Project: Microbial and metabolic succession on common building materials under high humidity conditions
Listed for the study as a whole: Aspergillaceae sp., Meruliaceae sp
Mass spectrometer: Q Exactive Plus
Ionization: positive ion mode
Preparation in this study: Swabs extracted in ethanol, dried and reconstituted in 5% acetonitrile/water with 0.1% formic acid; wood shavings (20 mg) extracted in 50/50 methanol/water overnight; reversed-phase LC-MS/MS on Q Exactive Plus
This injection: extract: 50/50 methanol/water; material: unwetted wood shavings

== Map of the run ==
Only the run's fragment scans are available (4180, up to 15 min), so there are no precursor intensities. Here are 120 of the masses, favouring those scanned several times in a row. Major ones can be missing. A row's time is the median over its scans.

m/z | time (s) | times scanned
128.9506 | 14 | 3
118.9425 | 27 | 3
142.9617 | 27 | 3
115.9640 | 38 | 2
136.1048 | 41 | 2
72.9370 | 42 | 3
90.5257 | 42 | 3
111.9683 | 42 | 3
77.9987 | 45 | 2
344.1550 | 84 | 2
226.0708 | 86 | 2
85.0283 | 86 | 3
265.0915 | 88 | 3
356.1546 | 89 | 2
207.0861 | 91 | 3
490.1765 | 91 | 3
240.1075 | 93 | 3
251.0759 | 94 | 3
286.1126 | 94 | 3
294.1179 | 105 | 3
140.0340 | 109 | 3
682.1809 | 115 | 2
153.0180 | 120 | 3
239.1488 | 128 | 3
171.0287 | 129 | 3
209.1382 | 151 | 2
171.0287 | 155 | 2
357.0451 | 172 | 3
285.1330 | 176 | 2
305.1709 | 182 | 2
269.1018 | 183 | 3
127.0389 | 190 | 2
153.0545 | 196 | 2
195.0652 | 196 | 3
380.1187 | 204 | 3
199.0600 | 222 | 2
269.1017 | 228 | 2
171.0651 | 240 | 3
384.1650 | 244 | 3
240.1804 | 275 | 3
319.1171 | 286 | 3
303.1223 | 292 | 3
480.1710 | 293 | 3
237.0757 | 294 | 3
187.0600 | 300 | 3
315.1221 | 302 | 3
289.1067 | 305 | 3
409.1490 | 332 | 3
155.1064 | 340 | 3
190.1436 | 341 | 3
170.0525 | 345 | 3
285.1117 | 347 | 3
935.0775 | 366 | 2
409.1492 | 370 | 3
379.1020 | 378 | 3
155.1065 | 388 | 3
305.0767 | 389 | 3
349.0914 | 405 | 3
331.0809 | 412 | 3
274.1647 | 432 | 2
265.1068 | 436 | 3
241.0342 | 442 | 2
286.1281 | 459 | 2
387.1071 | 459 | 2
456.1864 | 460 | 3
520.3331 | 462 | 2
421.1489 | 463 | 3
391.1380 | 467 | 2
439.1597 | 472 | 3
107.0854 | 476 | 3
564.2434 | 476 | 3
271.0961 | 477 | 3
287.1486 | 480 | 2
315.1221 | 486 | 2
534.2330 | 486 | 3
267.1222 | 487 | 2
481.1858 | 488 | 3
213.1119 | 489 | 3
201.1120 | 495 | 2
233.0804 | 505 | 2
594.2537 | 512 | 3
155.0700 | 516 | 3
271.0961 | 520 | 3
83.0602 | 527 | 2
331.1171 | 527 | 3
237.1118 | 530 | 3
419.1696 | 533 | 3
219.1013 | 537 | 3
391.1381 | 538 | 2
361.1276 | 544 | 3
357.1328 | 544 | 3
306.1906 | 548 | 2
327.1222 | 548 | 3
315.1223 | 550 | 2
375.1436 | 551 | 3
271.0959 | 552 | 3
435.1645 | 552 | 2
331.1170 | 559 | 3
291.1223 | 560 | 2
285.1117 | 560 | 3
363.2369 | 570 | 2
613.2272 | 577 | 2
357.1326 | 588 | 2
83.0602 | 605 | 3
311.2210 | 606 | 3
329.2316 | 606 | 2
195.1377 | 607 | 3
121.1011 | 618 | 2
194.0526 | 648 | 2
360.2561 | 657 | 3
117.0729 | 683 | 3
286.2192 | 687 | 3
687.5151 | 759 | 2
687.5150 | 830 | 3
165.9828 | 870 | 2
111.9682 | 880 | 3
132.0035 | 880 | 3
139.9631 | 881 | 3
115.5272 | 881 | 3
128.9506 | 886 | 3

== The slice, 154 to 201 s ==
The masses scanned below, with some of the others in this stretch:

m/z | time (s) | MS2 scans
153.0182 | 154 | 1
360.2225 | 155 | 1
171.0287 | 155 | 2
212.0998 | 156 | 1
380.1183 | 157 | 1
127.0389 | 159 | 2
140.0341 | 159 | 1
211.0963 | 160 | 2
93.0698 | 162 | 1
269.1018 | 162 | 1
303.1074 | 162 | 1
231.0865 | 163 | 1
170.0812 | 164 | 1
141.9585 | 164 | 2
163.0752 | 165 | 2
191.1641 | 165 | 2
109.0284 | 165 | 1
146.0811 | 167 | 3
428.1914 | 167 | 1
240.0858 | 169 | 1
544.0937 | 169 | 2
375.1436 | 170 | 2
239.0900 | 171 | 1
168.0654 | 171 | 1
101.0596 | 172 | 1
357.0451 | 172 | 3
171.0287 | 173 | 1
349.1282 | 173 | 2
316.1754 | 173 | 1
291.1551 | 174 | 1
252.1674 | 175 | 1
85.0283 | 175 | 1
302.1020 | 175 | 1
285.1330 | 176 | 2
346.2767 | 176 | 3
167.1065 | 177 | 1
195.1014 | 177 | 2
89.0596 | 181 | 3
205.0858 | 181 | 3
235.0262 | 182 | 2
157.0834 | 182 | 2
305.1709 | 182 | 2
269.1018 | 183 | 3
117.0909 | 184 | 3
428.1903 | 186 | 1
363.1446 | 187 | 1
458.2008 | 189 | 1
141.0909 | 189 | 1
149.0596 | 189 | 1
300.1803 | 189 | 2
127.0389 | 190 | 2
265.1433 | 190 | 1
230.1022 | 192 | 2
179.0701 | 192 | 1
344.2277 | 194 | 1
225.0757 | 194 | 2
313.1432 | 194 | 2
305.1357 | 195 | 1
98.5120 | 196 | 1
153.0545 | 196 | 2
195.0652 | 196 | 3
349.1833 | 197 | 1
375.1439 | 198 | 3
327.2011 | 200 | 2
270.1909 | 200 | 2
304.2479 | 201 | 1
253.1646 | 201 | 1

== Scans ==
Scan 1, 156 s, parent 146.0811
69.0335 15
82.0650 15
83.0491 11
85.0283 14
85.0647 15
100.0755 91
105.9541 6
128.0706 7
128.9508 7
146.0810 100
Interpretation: C6H12NO3+; most likely C6H11NO3 as [M+H]+. No structure assigned. Estimated probability 0.93. Class: Carboxylic acids and derivatives.
Possible structures for C6H11NO3 [M+H]+ (probability): CN1CC(O)CC1C(=O)O: 6%; O=C(O)C1CCC(O)CN1: 6%; something else: 88%
Peak assignments: 69.0335 C4H5O+ (loss of C2H7NO2); 82.0650 C5H8N+ (loss of CH2O2 + H2O); 83.0491 C5H7O+ (loss of CH5NO2); 85.0283 C4H5O2+ (loss of C2H7NO); 85.0647 C5H9O+ (loss of CH3NO2); 100.0755 C5H10NO+ (loss of CH2O2); 128.0706 C6H10NO2+ (loss of H2O); 146.0810 C6H12NO3+ (precursor)

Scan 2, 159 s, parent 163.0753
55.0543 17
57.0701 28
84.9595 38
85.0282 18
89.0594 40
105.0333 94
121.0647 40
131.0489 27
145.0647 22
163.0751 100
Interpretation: Composition C10H11O2+; not identified further. Estimated probability 1.00.
Peak assignments: 55.0543 C4H7+; 85.0282 C4H5O2+ (loss of C6H6); 105.0333 C7H5O+ (loss of C3H6O); 121.0647 C8H9O+ (loss of C2H2O); 131.0489 C9H7O+ (loss of CH4O); 145.0647 C10H9O+ (loss of H2O); 163.0751 C10H11O2+ (precursor)

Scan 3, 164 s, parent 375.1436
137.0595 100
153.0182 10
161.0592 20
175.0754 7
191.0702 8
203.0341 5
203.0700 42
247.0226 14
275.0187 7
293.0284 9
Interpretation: C20H23O7+; most likely C20H22O7 as [M+H]+. No structure assigned. Estimated probability 0.94.
Peak assignments: 137.0595 C8H9O2+; 153.0182 C7H5O4+; 161.0592 C10H9O2+; 175.0754 C11H11O2+; 191.0702 C11H11O3+; 203.0341 C11H7O4+; 203.0700 C12H11O3+; 247.0226 C12H7O6+; 275.0187 C13H7O7+

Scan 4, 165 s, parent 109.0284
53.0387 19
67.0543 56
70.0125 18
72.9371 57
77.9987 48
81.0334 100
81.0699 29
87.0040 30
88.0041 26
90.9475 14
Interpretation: Composition C6H5O2+; not identified further. Much of the strong signal is not assigned to this ion.

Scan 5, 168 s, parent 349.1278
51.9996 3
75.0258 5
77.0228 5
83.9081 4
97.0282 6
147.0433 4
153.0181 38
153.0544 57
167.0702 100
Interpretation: C18H21O7+; most likely C18H20O7 as [M+H]+. No structure assigned. Estimated probability 0.71.
Peak assignments: 77.0228 C2H5O3+; 97.0282 C5H5O2+; 153.0181 C7H5O4+; 153.0544 C8H9O3+; 167.0702 C9H11O3+

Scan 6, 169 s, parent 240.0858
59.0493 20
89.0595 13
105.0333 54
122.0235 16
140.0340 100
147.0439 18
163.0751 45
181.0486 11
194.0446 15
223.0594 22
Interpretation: C11H14NO5+; most likely C11H13NO5 as [M+H]+. No structure assigned. Estimated probability 0.82.
Peak assignments: 59.0493 C3H7O+; 89.0595 C4H9O2+; 105.0333 C7H5O+; 122.0235 C6H4NO2+; 140.0340 C6H6NO3+; 147.0439 C9H7O2+ (loss of C2H7NO3); 163.0751 C10H11O2+ (loss of CH3NO3); 181.0486 C9H9O4+ (loss of C2H5NO); 194.0446 C9H8NO4+ (loss of C2H6O); 223.0594 C11H11O5+ (loss of NH3)

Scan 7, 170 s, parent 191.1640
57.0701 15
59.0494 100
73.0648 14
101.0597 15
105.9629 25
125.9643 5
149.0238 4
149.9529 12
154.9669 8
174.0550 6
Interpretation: C10H23O3+; most likely C10H22O3 as [M+H]+. No structure assigned. Estimated probability 0.81.
Possible structures for C10H22O3 [M+H]+ (probability): 1-(1-butoxypropan-2-yloxy)propan-2-ol, CCCCOCC(C)OCC(C)O: 18%; 2-(2-butoxypropoxy)propan-1-ol, CCCCOC(C)COC(C)CO: 5%; something else: 77%
Peak assignments: 57.0701 C4H9+; 59.0494 C3H7O+; 73.0648 C4H9O+; 101.0597 C5H9O2+

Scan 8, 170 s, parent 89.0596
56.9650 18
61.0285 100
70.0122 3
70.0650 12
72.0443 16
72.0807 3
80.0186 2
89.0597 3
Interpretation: Losses from the precursor: C2H4 to 61.0285. Fragments with one fitting formula: 61.0285 C2H5O2+. No confident formula. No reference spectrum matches.

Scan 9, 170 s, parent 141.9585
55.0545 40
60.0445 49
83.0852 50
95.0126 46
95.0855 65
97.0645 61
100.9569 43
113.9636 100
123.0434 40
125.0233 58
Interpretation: Probably not a sample metabolite as such: iron adduct ion, FeC3H4NO2+. Estimated probability 0.97.

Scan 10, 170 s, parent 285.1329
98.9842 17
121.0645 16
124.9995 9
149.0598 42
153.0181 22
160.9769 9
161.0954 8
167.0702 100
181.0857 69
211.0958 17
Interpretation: C14H21O6+; most likely C14H20O6 as [M+H]+. No structure assigned. Estimated probability 0.91.
Peak assignments: 121.0645 C8H9O+; 149.0598 C9H9O2+; 153.0181 C7H5O4+; 161.0954 C11H13O+; 167.0702 C9H11O3+; 181.0857 C10H13O3+; 211.0958 C11H15O4+ (loss of C3H6O2)

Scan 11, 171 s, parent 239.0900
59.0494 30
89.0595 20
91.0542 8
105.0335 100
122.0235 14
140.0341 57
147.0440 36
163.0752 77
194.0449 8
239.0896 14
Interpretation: Tentatively Lactone G (AA-DEG), O=C1CCCCC(=O)OCCOCCO1 (C10H16O5, [M+Na]+). This ion alone may not settle the call. Estimated probability 0.53.
Peak assignments: 59.0494 C3H7O+; 89.0595 C4H9O2+; 91.0542 C7H7+; 105.0335 C7H5O+; 147.0440 C9H7O2+; 163.0752 C10H11O2+; 239.0896 C10H16NaO5+ (precursor)

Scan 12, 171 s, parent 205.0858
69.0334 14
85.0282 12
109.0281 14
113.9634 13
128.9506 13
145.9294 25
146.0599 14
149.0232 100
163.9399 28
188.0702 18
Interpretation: Ion formula probably C12H13O3+. Estimated probability 0.77.
Possible structures for C12H14O4 [M+H-H2O]+ (probability): Monobutyl phthalate, CCCCOC(=O)c1ccccc1C(=O)O: 15%; something else: 85%
Peak assignments: 69.0334 C4H5O+; 85.0282 C4H5O2+; 109.0281 C6H5O2+ (loss of C6H8O); 149.0232 C8H5O3+ (loss of C4H8)

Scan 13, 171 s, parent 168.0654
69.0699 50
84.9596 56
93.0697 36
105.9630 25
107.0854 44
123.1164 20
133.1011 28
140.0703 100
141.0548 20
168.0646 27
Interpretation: Composition C8H10NO3+; not identified further. Estimated probability 0.99.
Possible structures (probability): Eglumegad, NC1(C(=O)O)CCC2C(C(=O)O)C21 as [M+H-H2O]+: 25%; 2-(dimethylamino)-6-hydroxycyclohexa-2,5-diene-1,4-dione, CN(C)C1=CC(=O)C=C(O)C1=O as [M+H]+: 4%; something else: 71%
Peak assignments: 69.0699 C5H9+ (loss of C3HNO3); 93.0697 C7H9+ (loss of CHNO3); 140.0703 C7H10NO2+ (loss of CO); 141.0548 C7H9O3+ (loss of HCN); 168.0646 C8H10NO3+ (precursor)

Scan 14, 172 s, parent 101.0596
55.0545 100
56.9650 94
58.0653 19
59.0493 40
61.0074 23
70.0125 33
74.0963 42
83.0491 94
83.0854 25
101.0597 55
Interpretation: Composition C5H9O2+; not identified further. Possibly formed in the source.

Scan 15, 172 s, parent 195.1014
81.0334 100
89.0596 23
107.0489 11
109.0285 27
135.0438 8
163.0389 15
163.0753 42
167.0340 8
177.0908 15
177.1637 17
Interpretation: C11H15O3+; most likely C11H14O3 as [M+H]+. No structure assigned. Estimated probability 0.80.
Peak assignments: 81.0334 C5H5O+; 107.0489 C7H7O+ (loss of C4H8O2); 109.0285 C6H5O2+ (loss of C5H10O); 135.0438 C8H7O2+ (loss of C3H8O); 163.0753 C10H11O2+ (loss of CH4O); 177.0908 C11H13O2+ (loss of H2O)

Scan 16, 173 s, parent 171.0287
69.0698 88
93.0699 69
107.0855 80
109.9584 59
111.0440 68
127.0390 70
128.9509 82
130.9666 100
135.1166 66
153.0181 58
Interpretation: C7H7O5+; most likely C7H6O5 as [M+H]+. No structure assigned. Much of the strong signal is not assigned to this ion.

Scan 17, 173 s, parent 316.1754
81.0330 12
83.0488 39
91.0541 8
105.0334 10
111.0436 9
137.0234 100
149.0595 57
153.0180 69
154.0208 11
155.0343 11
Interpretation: Ion formula probably C15H26NO6+. Estimated probability 0.65.
Peak assignments: 81.0330 C5H5O+; 83.0488 C5H7O+; 91.0541 C7H7+; 105.0334 C7H5O+; 111.0436 C6H7O2+; 137.0234 C7H5O3+; 149.0595 C9H9O2+; 153.0180 C7H5O4+; 155.0343 C7H7O4+

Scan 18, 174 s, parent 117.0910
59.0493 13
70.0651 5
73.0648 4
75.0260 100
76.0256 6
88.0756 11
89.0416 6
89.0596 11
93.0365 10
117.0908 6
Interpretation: Composition C6H13O2+; not identified further. Possibly formed in the source. Much of the strong signal is not assigned to this ion.

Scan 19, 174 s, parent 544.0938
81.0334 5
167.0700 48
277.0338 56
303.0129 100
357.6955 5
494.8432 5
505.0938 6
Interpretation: Tentative formulas, best first: C21H22NO16+, score 0.67. If C21H22NO16+: peaks explained: 277.0338 C13H9O7+, 167.0700 C9H11O3+, 81.0334 C5H5O+. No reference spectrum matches.

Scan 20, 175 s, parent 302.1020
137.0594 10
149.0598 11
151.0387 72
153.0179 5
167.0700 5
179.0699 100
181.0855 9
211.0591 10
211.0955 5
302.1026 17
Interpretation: Ion formula probably C16H16NO5+. This ion alone may not settle the call. Estimated probability 0.70.
Peak assignments: 137.0594 C8H9O2+; 149.0598 C9H9O2+; 151.0387 C8H7O3+; 153.0179 C7H5O4+; 167.0700 C9H11O3+; 179.0699 C10H11O3+; 181.0855 C10H13O3+; 211.0591 C10H11O5+ (loss of C6H5N); 302.1026 C16H16NO5+ (precursor)

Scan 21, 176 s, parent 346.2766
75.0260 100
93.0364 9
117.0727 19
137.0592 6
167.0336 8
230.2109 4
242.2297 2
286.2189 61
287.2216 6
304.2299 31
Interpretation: Losses from the precursor: C3H6 to 304.2299. Tentative formulas, best first: C19H40NO2S+, score 0.38. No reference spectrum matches.

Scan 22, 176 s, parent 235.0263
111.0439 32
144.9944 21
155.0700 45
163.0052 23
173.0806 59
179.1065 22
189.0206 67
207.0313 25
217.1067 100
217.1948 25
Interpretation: Losses from the precursor: CO to 207.0313, CH2O2 to 189.0206, SO3 to 155.0700. Fragments with one fitting formula: 111.0439 C6H7O2+. No confident formula. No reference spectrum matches.

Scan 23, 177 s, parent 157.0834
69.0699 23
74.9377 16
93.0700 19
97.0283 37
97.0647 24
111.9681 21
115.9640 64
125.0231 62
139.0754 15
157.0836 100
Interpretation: Ion formula probably C6H14NaO3+. A better scan would help confirm this. Much of the strong signal is not assigned to this ion.

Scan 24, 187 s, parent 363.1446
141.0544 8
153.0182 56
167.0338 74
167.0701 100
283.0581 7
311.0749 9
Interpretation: Fragments with one fitting formula: 141.0544 C7H9O3+. Tentative formulas, best first: C19H23O7+, score 0.22. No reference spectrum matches.

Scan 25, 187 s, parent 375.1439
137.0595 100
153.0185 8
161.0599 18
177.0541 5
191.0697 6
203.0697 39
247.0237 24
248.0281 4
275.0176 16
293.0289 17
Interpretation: C20H23O7+; most likely C20H22O7 as [M+H]+. No structure assigned. Estimated probability 0.95.
Peak assignments: 137.0595 C8H9O2+; 153.0185 C7H5O4+; 161.0599 C10H9O2+; 177.0541 C10H9O3+; 191.0697 C11H11O3+; 203.0697 C12H11O3+; 247.0237 C12H7O6+; 275.0176 C13H7O7+

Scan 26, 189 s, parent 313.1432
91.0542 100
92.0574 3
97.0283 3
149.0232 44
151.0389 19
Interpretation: Likely Benzyl butyl phthalate, CCCCOC(=O)c1ccccc1C(=O)OCc1ccccc1 or a close isomer (C19H20O4, [M+H]+). Estimated probability 0.76.
Peak assignments: 91.0542 C7H7+; 149.0232 C8H5O3+; 151.0389 C8H7O3+

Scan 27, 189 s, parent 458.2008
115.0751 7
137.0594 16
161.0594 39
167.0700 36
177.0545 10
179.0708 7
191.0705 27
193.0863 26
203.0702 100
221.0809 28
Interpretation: Tentative formulas, best first: C21H32NO10+, score 0.70. The first would be C21H28O10 as [M+NH4]+. If C21H32NO10+: fragments: 221.0809 C12H13O4+, 203.0702 C12H11O3+, 193.0863 C11H13O3+, 191.0705 C11H11O3+, 179.0708 C10H11O3+, 177.0545 C10H9O3+, 167.0700 C9H11O3+, 161.0594 C10H9O2+, 137.0594 C8H9O2+, 115.0751 C6H11O2+. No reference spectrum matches.

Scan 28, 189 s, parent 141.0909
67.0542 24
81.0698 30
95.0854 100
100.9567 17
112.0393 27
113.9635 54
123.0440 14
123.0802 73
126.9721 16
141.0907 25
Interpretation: Composition C8H13O2+; not identified further. Estimated probability 1.00.
Peak assignments: 67.0542 C5H7+ (loss of C3H6O2); 81.0698 C6H9+ (loss of C2H4O2); 95.0854 C7H11+ (loss of CH2O2); 123.0802 C8H11O+ (loss of H2O); 141.0907 C8H13O2+ (precursor)

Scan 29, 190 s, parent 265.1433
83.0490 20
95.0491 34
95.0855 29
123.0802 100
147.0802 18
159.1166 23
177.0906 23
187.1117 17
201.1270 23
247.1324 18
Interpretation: Formula only (level 4): ion C15H21O4+; adduct uncertain.
Peak assignments: 83.0490 C5H7O+; 95.0491 C6H7O+; 95.0855 C7H11+; 123.0802 C8H11O+; 147.0802 C10H11O+; 159.1166 C12H15+; 177.0906 C11H13O2+ (loss of C4H8O2); 187.1117 C13H15O+ (loss of C2H6O3); 201.1270 C14H17O+ (loss of CH2O2 + H2O); 247.1324 C15H19O3+ (loss of H2O)

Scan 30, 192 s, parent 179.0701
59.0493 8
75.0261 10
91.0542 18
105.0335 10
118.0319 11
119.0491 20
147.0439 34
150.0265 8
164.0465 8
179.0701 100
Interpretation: Composition C10H11O3+; not identified further. Estimated probability 1.00.
Peak assignments: 59.0493 C3H7O+; 91.0542 C7H7+ (loss of C3H4O3); 105.0335 C7H5O+ (loss of C3H6O2); 119.0491 C8H7O+ (loss of C2H4O2); 147.0439 C9H7O2+ (loss of CH4O); 164.0465 C9H8O3+•; 179.0701 C10H11O3+ (precursor)

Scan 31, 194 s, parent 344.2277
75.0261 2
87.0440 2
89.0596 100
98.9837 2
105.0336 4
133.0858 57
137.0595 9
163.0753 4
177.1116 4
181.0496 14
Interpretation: [M+NH4]+ of C14H30O8: heptaethylene glycol, OCCOCCOCCOCCOCCOCCOCCO. Estimated probability 0.91.
Possible structures for C14H30O8 [M+NH4]+ (probability): heptaethylene glycol, OCCOCCOCCOCCOCCOCCOCCO: 91%; something else: 9%
Peak assignments: 89.0596 C4H9O2+ from *CCOCCO; 105.0336 C7H5O+; 133.0858 C6H13O3+ from *CCOCCOCCO; 137.0595 C8H9O2+

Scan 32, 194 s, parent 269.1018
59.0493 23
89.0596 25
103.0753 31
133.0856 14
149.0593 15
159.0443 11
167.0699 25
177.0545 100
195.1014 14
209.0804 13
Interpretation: C13H17O6+; most likely C13H16O6 as [M+H]+. No structure assigned. Estimated probability 0.92.
Possible structures for C13H16O6 [M+H]+ (probability): genipin 10-acetate, COC(=O)C1=COC(O)C2C(COC(C)=O)=CCC12: 8%; COC(=O)C1=COC(OC(C)=O)C2C(C=O)CCC12: 8%; something else: 84%
Peak assignments: 59.0493 C3H7O+; 89.0596 C4H9O2+; 103.0753 C5H11O2+; 133.0856 C6H13O3+; 149.0593 C9H9O2+; 159.0443 C10H7O2+; 167.0699 C9H11O3+; 177.0545 C10H9O3+ (loss of C3H8O3); 195.1014 C11H15O3+ (loss of C2H2O3); 209.0804 C11H13O4+ (loss of C2H4O2)

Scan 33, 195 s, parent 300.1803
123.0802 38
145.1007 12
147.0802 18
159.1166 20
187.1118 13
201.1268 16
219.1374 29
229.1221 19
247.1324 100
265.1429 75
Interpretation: Composition C15H26NO5+; not identified further. Estimated probability 1.00.
Peak assignments: 123.0802 C8H11O+; 145.1007 C11H13+; 147.0802 C10H11O+; 159.1166 C12H15+; 187.1118 C13H15O+; 201.1268 C14H17O+; 219.1374 C14H19O2+; 229.1221 C15H17O2+; 247.1324 C15H19O3+ (loss of 2 H2O + NH3); 265.1429 C15H21O4+ (loss of H2O + NH3)

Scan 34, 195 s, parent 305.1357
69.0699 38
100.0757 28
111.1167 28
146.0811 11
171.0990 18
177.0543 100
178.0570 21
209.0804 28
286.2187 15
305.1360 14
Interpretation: Ion formula probably C15H22NaO5+. Estimated probability 0.82.
Peak assignments: 69.0699 C5H9+; 111.1167 C8H15+; 171.0990 C7H16NaO3+; 177.0543 C10H9O3+; 209.0804 C11H13O4+ (loss of C4H9NaO); 305.1360 C15H22NaO5+ (precursor)

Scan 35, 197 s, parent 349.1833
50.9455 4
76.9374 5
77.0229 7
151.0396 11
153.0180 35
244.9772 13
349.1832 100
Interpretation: Elutes with scan 31, and the two masses fit one molecule, C14H30O8, as [M+NH4]+ there and [M+Na]+ here. That would make the ion C14H30NaO8+.

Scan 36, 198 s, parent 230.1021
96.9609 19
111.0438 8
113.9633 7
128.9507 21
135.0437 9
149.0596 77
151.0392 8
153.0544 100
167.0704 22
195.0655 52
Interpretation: C10H16NO5+; most likely C10H12O5 as [M+NH4]+. No structure assigned. Estimated probability 0.96.
Peak assignments: 111.0438 C6H7O2+; 135.0437 C8H7O2+; 149.0596 C9H9O2+; 151.0392 C8H7O3+; 153.0544 C8H9O3+ (loss of C2H7NO2); 167.0704 C9H11O3+ (loss of CH5NO2); 195.0655 C10H11O4+ (loss of H2O + NH3)

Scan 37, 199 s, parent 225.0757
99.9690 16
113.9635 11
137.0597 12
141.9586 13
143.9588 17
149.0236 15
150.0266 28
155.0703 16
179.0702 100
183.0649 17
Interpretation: C11H13O5+; most likely C11H12O5 as [M+H]+. No structure assigned. Estimated probability 0.95.
Peak assignments: 137.0597 C8H9O2+ (loss of C3H4O3); 149.0236 C8H5O3+ (loss of C3H8O2); 155.0703 C8H11O3+ (loss of C3H2O2); 179.0702 C10H11O3+ (loss of CH2O2); 183.0649 C9H11O4+ (loss of C2H2O)

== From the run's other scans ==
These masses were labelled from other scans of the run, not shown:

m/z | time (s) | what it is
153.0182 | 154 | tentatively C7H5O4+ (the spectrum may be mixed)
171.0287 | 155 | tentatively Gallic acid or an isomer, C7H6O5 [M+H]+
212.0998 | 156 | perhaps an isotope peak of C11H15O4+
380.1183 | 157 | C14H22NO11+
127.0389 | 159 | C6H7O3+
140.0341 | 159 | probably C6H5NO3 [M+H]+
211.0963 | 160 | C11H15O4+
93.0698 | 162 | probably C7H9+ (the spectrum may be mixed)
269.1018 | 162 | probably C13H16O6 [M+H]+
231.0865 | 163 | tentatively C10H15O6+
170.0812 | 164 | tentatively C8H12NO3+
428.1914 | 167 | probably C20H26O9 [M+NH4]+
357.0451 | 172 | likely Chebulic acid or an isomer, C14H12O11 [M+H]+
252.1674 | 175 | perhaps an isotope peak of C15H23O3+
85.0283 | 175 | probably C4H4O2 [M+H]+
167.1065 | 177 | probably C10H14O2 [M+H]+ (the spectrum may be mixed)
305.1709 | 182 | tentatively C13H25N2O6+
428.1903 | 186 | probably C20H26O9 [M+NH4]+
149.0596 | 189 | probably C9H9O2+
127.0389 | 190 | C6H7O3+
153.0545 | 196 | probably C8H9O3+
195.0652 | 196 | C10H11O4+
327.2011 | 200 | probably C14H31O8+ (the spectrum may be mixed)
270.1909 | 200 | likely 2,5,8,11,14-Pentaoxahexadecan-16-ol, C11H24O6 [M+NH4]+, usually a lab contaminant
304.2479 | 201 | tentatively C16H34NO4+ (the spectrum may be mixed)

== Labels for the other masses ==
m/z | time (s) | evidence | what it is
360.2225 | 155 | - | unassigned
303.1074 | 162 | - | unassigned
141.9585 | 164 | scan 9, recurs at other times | probably an iron adduct ion (perhaps background, or a peak's tail)
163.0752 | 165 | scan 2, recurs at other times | C10H11O2+ (perhaps background, or a peak's tail)
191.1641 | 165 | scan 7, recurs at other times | probably C10H22O3 [M+H]+ (perhaps background, or a peak's tail)
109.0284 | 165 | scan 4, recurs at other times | probably C6H5O2+ (the spectrum may be mixed) (perhaps background, or a peak's tail)
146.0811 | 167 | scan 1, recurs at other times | probably C6H11NO3 [M+H]+ (perhaps background, or a peak's tail)
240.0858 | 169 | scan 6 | probably C11H13NO5 [M+H]+
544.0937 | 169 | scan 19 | unassigned
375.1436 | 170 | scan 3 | probably C20H22O7 [M+H]+
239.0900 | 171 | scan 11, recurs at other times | tentatively Lactone G (AA-DEG), C10H16O5 [M+Na]+, usually a lab contaminant (perhaps background, or a peak's tail)
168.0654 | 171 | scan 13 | C8H10NO3+
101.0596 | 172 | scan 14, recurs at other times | probably C5H9O2+ (perhaps background, or a peak's tail)
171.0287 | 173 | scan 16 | probably C7H6O5 [M+H]+ (the spectrum may be mixed)
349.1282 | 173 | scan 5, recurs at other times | probably C18H20O7 [M+H]+ (perhaps background, or a peak's tail)
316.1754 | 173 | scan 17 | tentatively C15H26NO6+
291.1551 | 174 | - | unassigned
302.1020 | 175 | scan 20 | tentatively C16H16NO5+
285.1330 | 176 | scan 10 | probably C14H20O6 [M+H]+
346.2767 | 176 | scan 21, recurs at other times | unassigned (perhaps background, or a peak's tail)
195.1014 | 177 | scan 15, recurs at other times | probably C11H14O3 [M+H]+ (perhaps background, or a peak's tail)
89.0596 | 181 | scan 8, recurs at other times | unassigned (perhaps background, or a peak's tail)
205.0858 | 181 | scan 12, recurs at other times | tentatively C12H13O3+ (perhaps background, or a peak's tail)
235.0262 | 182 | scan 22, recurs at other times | unassigned (perhaps background, or a peak's tail)
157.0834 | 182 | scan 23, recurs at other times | tentatively C6H14NaO3+ (the spectrum may be mixed) (perhaps background, or a peak's tail)
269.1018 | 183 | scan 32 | probably C13H16O6 [M+H]+
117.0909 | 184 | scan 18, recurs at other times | probably C6H13O2+ (the spectrum may be mixed) (perhaps background, or a peak's tail)
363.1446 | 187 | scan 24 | unassigned
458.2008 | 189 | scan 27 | unassigned
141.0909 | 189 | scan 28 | C8H13O2+
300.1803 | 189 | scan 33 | C15H26NO5+
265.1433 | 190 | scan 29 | C15H21O4+
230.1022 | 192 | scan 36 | probably C10H12O5 [M+NH4]+
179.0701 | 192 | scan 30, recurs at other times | C10H11O3+ (perhaps background, or a peak's tail)
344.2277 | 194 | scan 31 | heptaethylene glycol, C14H30O8 [M+NH4]+, usually a lab contaminant
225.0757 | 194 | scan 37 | probably C11H12O5 [M+H]+
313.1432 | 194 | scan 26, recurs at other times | likely Benzyl butyl phthalate or an isomer, C19H20O4 [M+H]+, usually a lab contaminant (perhaps background, or a peak's tail)
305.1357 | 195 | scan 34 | tentatively C15H22NaO5+
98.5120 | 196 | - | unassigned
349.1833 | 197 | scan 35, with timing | probably [M+Na]+ of the molecule that gives 344.2277 (heptaethylene glycol), usually a lab contaminant
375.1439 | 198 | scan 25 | probably C20H22O7 [M+H]+
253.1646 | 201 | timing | probably [M+H]+ of the molecule that gives 270.1909 (likely 2,5,8,11,14-Pentaoxahexadecan-16-ol), usually a lab contaminant

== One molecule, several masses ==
- At 194 s, 2 masses probably come from one molecule, heptaethylene glycol (C14H30O8), usually a lab contaminant: 344.2277 [M+NH4]+ and 349.1833 [M+Na]+.
- At 200 s, 2 masses probably come from one molecule, likely 2,5,8,11,14-Pentaoxahexadecan-16-ol (C11H24O6), usually a lab contaminant: 270.1909 [M+NH4]+ and 253.1646 [M+H]+.